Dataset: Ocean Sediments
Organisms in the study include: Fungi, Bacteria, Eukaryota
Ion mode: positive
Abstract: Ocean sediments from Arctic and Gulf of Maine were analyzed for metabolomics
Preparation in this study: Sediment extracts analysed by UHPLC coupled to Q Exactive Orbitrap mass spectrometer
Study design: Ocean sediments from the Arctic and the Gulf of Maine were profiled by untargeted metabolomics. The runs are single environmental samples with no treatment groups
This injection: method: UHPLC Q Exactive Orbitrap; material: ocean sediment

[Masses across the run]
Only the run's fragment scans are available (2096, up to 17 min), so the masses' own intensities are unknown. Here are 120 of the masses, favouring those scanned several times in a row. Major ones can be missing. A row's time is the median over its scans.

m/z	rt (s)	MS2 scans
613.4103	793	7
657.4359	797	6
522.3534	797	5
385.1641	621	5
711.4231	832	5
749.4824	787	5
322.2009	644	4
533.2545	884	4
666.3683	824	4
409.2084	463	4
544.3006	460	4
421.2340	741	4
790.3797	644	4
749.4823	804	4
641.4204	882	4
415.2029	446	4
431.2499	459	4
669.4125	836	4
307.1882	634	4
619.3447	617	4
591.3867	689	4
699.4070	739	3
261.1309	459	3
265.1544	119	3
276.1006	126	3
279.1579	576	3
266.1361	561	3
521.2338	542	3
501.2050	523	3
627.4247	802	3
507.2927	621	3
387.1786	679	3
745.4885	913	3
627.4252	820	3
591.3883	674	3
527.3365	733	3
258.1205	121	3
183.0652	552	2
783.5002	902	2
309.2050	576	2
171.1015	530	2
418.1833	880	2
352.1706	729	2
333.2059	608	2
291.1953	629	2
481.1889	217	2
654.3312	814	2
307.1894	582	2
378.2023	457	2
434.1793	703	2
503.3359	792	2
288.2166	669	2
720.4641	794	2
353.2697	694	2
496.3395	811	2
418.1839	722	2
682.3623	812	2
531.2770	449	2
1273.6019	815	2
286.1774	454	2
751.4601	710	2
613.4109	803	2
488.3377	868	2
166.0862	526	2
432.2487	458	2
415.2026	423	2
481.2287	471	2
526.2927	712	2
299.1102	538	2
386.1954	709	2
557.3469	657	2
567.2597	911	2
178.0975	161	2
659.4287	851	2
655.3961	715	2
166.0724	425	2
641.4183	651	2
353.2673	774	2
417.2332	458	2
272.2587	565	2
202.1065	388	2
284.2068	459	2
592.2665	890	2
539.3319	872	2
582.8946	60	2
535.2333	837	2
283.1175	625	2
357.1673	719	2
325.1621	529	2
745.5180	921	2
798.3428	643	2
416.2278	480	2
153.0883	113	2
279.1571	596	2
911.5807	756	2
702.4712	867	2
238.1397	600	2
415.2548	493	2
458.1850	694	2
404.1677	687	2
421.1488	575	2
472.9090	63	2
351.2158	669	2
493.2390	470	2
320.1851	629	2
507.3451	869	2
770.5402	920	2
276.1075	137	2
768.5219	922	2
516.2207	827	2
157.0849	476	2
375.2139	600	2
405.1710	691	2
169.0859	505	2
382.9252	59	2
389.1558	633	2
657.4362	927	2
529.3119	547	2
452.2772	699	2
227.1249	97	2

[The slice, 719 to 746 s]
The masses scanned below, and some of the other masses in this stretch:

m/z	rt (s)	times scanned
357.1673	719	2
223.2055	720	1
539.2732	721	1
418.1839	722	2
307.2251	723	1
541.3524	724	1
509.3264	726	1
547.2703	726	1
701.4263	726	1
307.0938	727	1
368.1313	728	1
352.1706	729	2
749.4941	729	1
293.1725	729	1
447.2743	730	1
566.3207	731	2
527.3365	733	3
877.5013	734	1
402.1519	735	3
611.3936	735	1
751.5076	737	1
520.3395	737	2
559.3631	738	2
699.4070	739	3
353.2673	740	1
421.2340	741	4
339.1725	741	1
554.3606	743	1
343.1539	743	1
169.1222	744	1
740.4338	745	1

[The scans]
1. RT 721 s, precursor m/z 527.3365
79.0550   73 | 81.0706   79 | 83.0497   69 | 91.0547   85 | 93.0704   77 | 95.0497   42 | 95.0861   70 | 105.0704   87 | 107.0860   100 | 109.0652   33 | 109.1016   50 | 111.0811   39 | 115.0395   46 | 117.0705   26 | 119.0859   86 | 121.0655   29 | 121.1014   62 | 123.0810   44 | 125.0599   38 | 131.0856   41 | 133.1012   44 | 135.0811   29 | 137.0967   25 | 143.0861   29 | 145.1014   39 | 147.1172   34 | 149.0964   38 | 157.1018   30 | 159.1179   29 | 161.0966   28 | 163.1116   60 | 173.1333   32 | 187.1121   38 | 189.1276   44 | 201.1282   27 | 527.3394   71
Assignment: Low-mass fragments fit 173.1333 C13H17+, 163.1116 C11H15O+, 157.1018 C12H13+, 149.0964 C10H13O+, 147.1172 C11H15+, 145.1014 C11H13+, 143.0861 C11H11+, 137.0967 C9H13O+, 135.0811 C9H11O+, 133.1012 C10H13+, 131.0856 C10H11+, 125.0599 C7H9O2+, 123.0810 C8H11O+, 121.1014 C9H13+, 121.0655 C8H9O+, 119.0859 C9H11+, 117.0705 C9H9+, 115.0395 C5H7O3+, 111.0811 C7H11O+, 109.1016 C8H13+, 109.0652 C7H9O+, 107.0860 C8H11+, 105.0704 C8H9+, 95.0861 C7H11+, 95.0497 C6H7O+, 93.0704 C7H9+, 91.0547 C7H7+, 83.0497 C5H7O+.

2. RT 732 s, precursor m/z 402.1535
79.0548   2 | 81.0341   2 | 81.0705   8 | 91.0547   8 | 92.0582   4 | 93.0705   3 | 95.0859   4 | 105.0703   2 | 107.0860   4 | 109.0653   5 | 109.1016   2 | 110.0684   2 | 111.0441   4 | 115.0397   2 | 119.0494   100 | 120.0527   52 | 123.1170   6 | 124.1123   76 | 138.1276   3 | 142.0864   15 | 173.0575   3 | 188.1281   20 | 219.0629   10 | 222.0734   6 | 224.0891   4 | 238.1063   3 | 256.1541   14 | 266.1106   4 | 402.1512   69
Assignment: Low-mass fragments fit 142.0864 C7H12NO2+, 124.1123 C8H14N+, 123.1170 C9H15+, 109.0653 C7H9O+, 91.0547 C7H7+, 81.0705 C6H9+.

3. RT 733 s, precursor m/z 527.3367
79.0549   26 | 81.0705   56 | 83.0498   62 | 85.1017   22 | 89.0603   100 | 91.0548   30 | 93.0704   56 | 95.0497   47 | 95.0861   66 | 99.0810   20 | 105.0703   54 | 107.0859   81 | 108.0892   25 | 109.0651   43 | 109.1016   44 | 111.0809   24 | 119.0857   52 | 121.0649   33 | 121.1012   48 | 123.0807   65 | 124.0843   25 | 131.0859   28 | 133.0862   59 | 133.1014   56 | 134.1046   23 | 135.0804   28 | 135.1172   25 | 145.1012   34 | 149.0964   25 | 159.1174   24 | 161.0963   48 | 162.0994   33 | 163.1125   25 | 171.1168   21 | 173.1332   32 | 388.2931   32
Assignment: Tentative composition C32H47O6+. This scan alone may not settle the call. Confidence 0.81.
Peak assignments: 79.0549 C6H7+ | 81.0705 C6H9+ | 83.0498 C5H7O+ | 85.1017 C6H13+ | 91.0548 C7H7+ | 93.0704 C7H9+ | 95.0497 C6H7O+ | 95.0861 C7H11+ | 99.0810 C6H11O+ | 105.0703 C8H9+ | 107.0859 C8H11+ | 109.0651 C7H9O+ | 109.1016 C8H13+ | 111.0809 C7H11O+ | 119.0857 C9H11+ | 121.0649 C8H9O+ | 121.1012 C9H13+ | 123.0807 C8H11O+ | 131.0859 C10H11+ | 133.1014 C10H13+ | 135.0804 C9H11O+ | 135.1172 C10H15+ | 145.1012 C11H13+ | 149.0964 C10H13O+ | 159.1174 C12H15+ | 161.0963 C11H13O+ | 163.1125 C11H15O+ | 171.1168 C13H15+ | 173.1332 C13H17+

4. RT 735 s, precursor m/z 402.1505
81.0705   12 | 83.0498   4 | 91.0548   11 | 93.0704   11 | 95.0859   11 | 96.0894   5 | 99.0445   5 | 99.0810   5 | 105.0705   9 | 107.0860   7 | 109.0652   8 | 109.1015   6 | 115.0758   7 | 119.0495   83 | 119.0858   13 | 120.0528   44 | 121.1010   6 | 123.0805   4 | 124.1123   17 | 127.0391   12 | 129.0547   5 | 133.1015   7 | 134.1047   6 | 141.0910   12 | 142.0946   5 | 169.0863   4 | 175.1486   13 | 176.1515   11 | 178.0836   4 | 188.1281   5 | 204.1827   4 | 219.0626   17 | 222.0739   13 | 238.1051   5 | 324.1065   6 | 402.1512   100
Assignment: Tentative formulas, best first: C16H24N3O9+, score 0.56. If C16H24N3O9+: peaks explained: 219.0626 C7H11N2O6+, 188.1281 C9H18NO3+, 175.1486 C13H19+, 169.0863 C9H13O3+, 141.0910 C8H13O2+, 133.1015 C10H13+, 129.0547 C6H9O3+, 127.0391 C6H7O3+, 124.1123 C8H14N+, 123.0805 C8H11O+, 121.1010 C9H13+, 119.0858 C9H11+, 119.0495 C8H7O+, 115.0758 C6H11O2+, 109.1015 C8H13+, 109.0652 C7H9O+, 107.0860 C8H11+, 105.0705 C8H9+, 99.0810 C6H11O+, 99.0445 C5H7O2+, 95.0859 C7H11+, 93.0704 C7H9+, 91.0548 C7H7+, 83.0498 C5H7O+, 81.0705 C6H9+.

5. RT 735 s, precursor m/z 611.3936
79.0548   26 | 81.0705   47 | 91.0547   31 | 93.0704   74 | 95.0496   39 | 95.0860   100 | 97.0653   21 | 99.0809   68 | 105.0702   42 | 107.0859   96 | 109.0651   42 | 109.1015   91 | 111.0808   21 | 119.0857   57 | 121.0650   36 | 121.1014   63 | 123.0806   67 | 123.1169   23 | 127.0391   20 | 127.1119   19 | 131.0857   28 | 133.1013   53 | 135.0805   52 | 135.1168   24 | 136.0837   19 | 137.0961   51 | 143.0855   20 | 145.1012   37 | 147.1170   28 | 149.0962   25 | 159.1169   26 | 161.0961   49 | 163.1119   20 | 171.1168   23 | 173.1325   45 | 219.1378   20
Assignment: Tentative formulas, best first: C37H55O7+, score 0.81. Top candidate: [M+H]+ of C37H54O7. If C37H55O7+: assigned ions: 219.1378 C14H19O2+, 173.1325 C13H17+, 171.1168 C13H15+, 163.1119 C11H15O+, 161.0961 C11H13O+, 159.1169 C12H15+, 149.0962 C10H13O+, 147.1170 C11H15+, 145.1012 C11H13+, 143.0855 C11H11+, 137.0961 C9H13O+, 135.1168 C10H15+, 135.0805 C9H11O+, 133.1013 C10H13+, 131.0857 C10H11+, 127.1119 C8H15O+, 127.0391 C6H7O3+, 123.1169 C9H15+, 123.0806 C8H11O+, 121.1014 C9H13+, 121.0650 C8H9O+, 119.0857 C9H11+, 111.0808 C7H11O+, 109.1015 C8H13+, 109.0651 C7H9O+, 107.0859 C8H11+, 105.0702 C8H9+, 99.0809 C6H11O+, 97.0653 C6H9O+, 95.0860 C7H11+, 95.0496 C6H7O+, 93.0704 C7H9+, 91.0547 C7H7+, 81.0705 C6H9+, 79.0548 C6H7+.

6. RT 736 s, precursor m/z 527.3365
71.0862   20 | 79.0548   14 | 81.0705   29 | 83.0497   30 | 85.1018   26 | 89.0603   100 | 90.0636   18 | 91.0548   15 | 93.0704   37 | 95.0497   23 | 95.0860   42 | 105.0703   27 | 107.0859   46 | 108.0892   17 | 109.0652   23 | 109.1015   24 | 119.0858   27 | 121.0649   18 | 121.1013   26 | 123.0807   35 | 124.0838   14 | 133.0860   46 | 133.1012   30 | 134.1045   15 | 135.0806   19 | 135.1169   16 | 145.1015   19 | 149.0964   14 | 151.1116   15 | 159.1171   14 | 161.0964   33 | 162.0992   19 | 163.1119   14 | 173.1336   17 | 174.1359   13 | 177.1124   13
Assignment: Tentative composition C32H47O6+. Confidence 0.78.
Peak assignments: 71.0862 C5H11+ | 79.0548 C6H7+ | 81.0705 C6H9+ | 83.0497 C5H7O+ | 85.1018 C6H13+ | 91.0548 C7H7+ | 93.0704 C7H9+ | 95.0497 C6H7O+ | 95.0860 C7H11+ | 105.0703 C8H9+ | 107.0859 C8H11+ | 109.0652 C7H9O+ | 109.1015 C8H13+ | 119.0858 C9H11+ | 121.0649 C8H9O+ | 121.1013 C9H13+ | 123.0807 C8H11O+ | 133.1012 C10H13+ | 135.0806 C9H11O+ | 135.1169 C10H15+ | 145.1015 C11H13+ | 149.0964 C10H13O+ | 151.1116 C10H15O+ | 159.1171 C12H15+ | 161.0964 C11H13O+ | 163.1119 C11H15O+ | 173.1336 C13H17+

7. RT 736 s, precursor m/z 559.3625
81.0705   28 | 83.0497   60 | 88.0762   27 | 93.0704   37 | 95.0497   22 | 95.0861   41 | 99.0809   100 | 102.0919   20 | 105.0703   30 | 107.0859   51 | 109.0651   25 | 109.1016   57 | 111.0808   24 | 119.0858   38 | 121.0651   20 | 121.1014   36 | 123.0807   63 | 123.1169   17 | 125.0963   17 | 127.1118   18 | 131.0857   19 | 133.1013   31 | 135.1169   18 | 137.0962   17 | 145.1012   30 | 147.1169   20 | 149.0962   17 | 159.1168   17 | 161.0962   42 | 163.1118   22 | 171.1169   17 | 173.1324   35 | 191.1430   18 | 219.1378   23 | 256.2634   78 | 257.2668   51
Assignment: Low-mass fragments fit 173.1324 C13H17+, 171.1169 C13H15+, 163.1118 C11H15O+, 161.0962 C11H13O+, 159.1168 C12H15+, 149.0962 C10H13O+, 147.1169 C11H15+, 145.1012 C11H13+, 137.0962 C9H13O+, 135.1169 C10H15+, 133.1013 C10H13+, 131.0857 C10H11+, 127.1118 C8H15O+, 125.0963 C8H13O+, 123.1169 C9H15+, 123.0807 C8H11O+, 121.1014 C9H13+, 121.0651 C8H9O+, 119.0858 C9H11+, 111.0808 C7H11O+, 109.1016 C8H13+, 109.0651 C7H9O+, 107.0859 C8H11+, 105.0703 C8H9+, 102.0919 C5H12NO+, 99.0809 C6H11O+, 95.0861 C7H11+, 95.0497 C6H7O+, 93.0704 C7H9+, 88.0762 C4H10NO+, 83.0497 C5H7O+, 81.0705 C6H9+.

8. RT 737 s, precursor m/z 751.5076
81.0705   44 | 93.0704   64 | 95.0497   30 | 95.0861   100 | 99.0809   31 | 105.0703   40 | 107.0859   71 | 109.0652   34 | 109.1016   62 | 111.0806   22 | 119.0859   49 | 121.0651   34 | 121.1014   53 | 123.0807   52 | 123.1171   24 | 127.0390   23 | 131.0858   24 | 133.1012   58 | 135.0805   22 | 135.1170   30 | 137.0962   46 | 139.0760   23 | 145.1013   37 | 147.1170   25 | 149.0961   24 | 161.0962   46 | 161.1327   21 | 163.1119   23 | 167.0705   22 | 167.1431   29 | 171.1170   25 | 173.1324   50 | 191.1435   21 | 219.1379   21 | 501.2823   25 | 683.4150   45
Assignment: Low-mass fragments fit 173.1324 C13H17+, 171.1170 C13H15+, 167.1431 C11H19O+, 163.1119 C11H15O+, 161.1327 C12H17+, 149.0961 C10H13O+, 147.1170 C11H15+, 145.1013 C11H13+, 139.0760 C8H11O2+, 137.0962 C9H13O+, 135.1170 C10H15+, 135.0805 C9H11O+, 133.1012 C10H13+, 131.0858 C10H11+, 127.0390 C6H7O3+, 123.1171 C9H15+, 123.0807 C8H11O+, 121.1014 C9H13+, 121.0651 C8H9O+, 119.0859 C9H11+, 111.0806 C7H11O+, 109.1016 C8H13+, 109.0652 C7H9O+, 107.0859 C8H11+, 105.0703 C8H9+, 99.0809 C6H11O+, 95.0861 C7H11+, 95.0497 C6H7O+, 93.0704 C7H9+, 81.0705 C6H9+. Tentative formulas, best first: C53H67O3+, score 0.23.

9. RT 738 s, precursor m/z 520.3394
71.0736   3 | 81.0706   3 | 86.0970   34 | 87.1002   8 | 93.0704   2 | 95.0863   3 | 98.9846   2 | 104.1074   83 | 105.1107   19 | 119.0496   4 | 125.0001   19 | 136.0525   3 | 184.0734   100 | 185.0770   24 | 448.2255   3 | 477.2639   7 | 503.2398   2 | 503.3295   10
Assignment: LPC 18:2, C26H50NO7P, [M+H]+; lysophosphatidylcholine by its class-specific fragments.
Peak assignments: 86.0970 C5H12N+ | 104.1074 C5H14NO+ | 119.0496 C8H7O+ | 125.0001 C2H6O4P+ | 184.0734 C5H15NO4P+

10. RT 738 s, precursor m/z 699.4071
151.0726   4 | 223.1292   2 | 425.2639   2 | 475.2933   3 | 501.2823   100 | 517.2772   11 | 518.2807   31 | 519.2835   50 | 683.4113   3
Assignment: Likely formula C38H60O10 ([M+Na]+, ion C38H60NaO10+). Confidence 0.87.
Peak assignments: 501.2823 C27H42NaO7+ | 517.2772 C27H42NaO8+

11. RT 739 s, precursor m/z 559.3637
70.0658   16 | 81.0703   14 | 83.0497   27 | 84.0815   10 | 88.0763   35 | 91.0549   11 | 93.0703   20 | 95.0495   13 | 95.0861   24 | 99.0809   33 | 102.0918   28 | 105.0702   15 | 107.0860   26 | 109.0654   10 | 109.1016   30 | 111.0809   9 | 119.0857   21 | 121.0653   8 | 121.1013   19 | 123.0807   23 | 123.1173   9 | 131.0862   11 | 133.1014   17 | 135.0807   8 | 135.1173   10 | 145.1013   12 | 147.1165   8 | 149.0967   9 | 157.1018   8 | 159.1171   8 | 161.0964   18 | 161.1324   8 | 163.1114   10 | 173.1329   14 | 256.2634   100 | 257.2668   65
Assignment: Low-mass fragments fit 173.1329 C13H17+, 161.1324 C12H17+, 159.1171 C12H15+, 157.1018 C12H13+, 149.0967 C10H13O+, 145.1013 C11H13+, 135.1173 C10H15+, 135.0807 C9H11O+, 133.1014 C10H13+, 131.0862 C10H11+, 123.1173 C9H15+, 123.0807 C8H11O+, 121.1013 C9H13+, 121.0653 C8H9O+, 119.0857 C9H11+, 111.0809 C7H11O+, 109.1016 C8H13+, 109.0654 C7H9O+, 107.0860 C8H11+, 105.0702 C8H9+, 102.0918 C5H12NO+, 99.0809 C6H11O+, 95.0861 C7H11+, 95.0495 C6H7O+, 93.0703 C7H9+, 91.0549 C7H7+, 88.0763 C4H10NO+, 83.0497 C5H7O+, 81.0703 C6H9+.

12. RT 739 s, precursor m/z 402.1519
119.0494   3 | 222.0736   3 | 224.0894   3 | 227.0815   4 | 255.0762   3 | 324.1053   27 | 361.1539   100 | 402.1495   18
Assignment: Likely formula C19H25NO7 ([M+Na]+, ion C19H25NNaO7+). Another ion of the same compound would help confirm this. Confidence 0.74.
Peak assignments: 324.1053 C13H19NNaO7+ (loss of C6H6) | 361.1539 C19H23NO6+• | 402.1495 C19H25NNaO7+ precursor

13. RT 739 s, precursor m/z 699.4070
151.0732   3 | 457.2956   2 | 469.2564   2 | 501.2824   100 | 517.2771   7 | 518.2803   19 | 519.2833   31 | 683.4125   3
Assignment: Likely formula C38H60O10 ([M+Na]+, ion C38H60NaO10+). Confidence 0.87.
Peak assignments: 501.2824 C27H42NaO7+ | 517.2771 C27H42NaO8+

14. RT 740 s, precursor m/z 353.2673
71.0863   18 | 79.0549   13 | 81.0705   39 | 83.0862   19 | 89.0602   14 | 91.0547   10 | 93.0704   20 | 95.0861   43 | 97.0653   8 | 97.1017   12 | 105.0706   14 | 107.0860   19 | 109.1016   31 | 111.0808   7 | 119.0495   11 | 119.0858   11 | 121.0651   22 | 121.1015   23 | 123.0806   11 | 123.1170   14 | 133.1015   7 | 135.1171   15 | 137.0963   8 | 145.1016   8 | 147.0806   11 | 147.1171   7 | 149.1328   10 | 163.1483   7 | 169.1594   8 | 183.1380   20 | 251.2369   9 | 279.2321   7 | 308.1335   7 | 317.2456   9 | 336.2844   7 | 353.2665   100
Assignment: Low-mass fragments fit 169.1594 C11H21O+, 163.1483 C12H19+, 149.1328 C11H17+, 147.1171 C11H15+, 145.1016 C11H13+, 137.0963 C9H13O+, 135.1171 C10H15+, 133.1015 C10H13+, 123.1170 C9H15+, 123.0806 C8H11O+, 121.1015 C9H13+, 121.0651 C8H9O+, 119.0858 C9H11+, 111.0808 C7H11O+, 109.1016 C8H13+, 107.0860 C8H11+, 105.0706 C8H9+, 97.1017 C7H13+, 97.0653 C6H9O+, 95.0861 C7H11+, 93.0704 C7H9+, 91.0547 C7H7+, 89.0602 C4H9O2+, 83.0862 C6H11+, 81.0705 C6H9+, 79.0549 C6H7+. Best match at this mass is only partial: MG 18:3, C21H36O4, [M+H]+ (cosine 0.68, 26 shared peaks).

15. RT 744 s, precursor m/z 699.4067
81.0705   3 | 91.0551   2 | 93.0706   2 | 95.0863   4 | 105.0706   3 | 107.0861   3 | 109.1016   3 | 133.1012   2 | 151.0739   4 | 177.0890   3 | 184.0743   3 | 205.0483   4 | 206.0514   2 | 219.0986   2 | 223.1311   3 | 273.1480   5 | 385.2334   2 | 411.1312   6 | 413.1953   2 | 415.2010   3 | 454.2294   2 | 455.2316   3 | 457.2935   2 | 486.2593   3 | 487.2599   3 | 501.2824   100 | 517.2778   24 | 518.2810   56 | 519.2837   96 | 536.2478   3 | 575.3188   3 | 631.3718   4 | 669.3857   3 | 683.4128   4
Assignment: Likely formula C38H60O10 ([M+Na]+, ion C38H60NaO10+).

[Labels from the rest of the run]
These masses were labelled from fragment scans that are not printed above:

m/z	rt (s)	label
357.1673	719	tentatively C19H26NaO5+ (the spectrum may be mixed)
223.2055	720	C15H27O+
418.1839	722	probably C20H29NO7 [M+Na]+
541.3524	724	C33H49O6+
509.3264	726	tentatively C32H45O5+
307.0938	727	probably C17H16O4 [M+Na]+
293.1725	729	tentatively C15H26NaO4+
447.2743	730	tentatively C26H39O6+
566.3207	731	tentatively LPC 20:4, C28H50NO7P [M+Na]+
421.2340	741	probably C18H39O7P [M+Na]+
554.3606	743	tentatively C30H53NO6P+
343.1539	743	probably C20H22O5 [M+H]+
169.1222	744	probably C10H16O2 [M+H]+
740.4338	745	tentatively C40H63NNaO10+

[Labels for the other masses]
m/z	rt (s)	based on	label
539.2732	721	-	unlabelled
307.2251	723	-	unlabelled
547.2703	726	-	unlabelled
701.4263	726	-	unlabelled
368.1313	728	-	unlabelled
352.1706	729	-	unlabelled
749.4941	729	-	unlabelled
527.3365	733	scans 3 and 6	tentatively C32H47O6+
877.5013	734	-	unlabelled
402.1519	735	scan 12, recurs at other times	probably C19H25NO7 [M+Na]+ (perhaps background, or a peak's tail)
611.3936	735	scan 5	unlabelled
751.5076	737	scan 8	unlabelled
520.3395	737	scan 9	LPC 18:2, C26H50NO7P [M+H]+
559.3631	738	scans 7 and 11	unlabelled
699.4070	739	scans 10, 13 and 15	probably C38H60O10 [M+Na]+
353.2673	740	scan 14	unlabelled
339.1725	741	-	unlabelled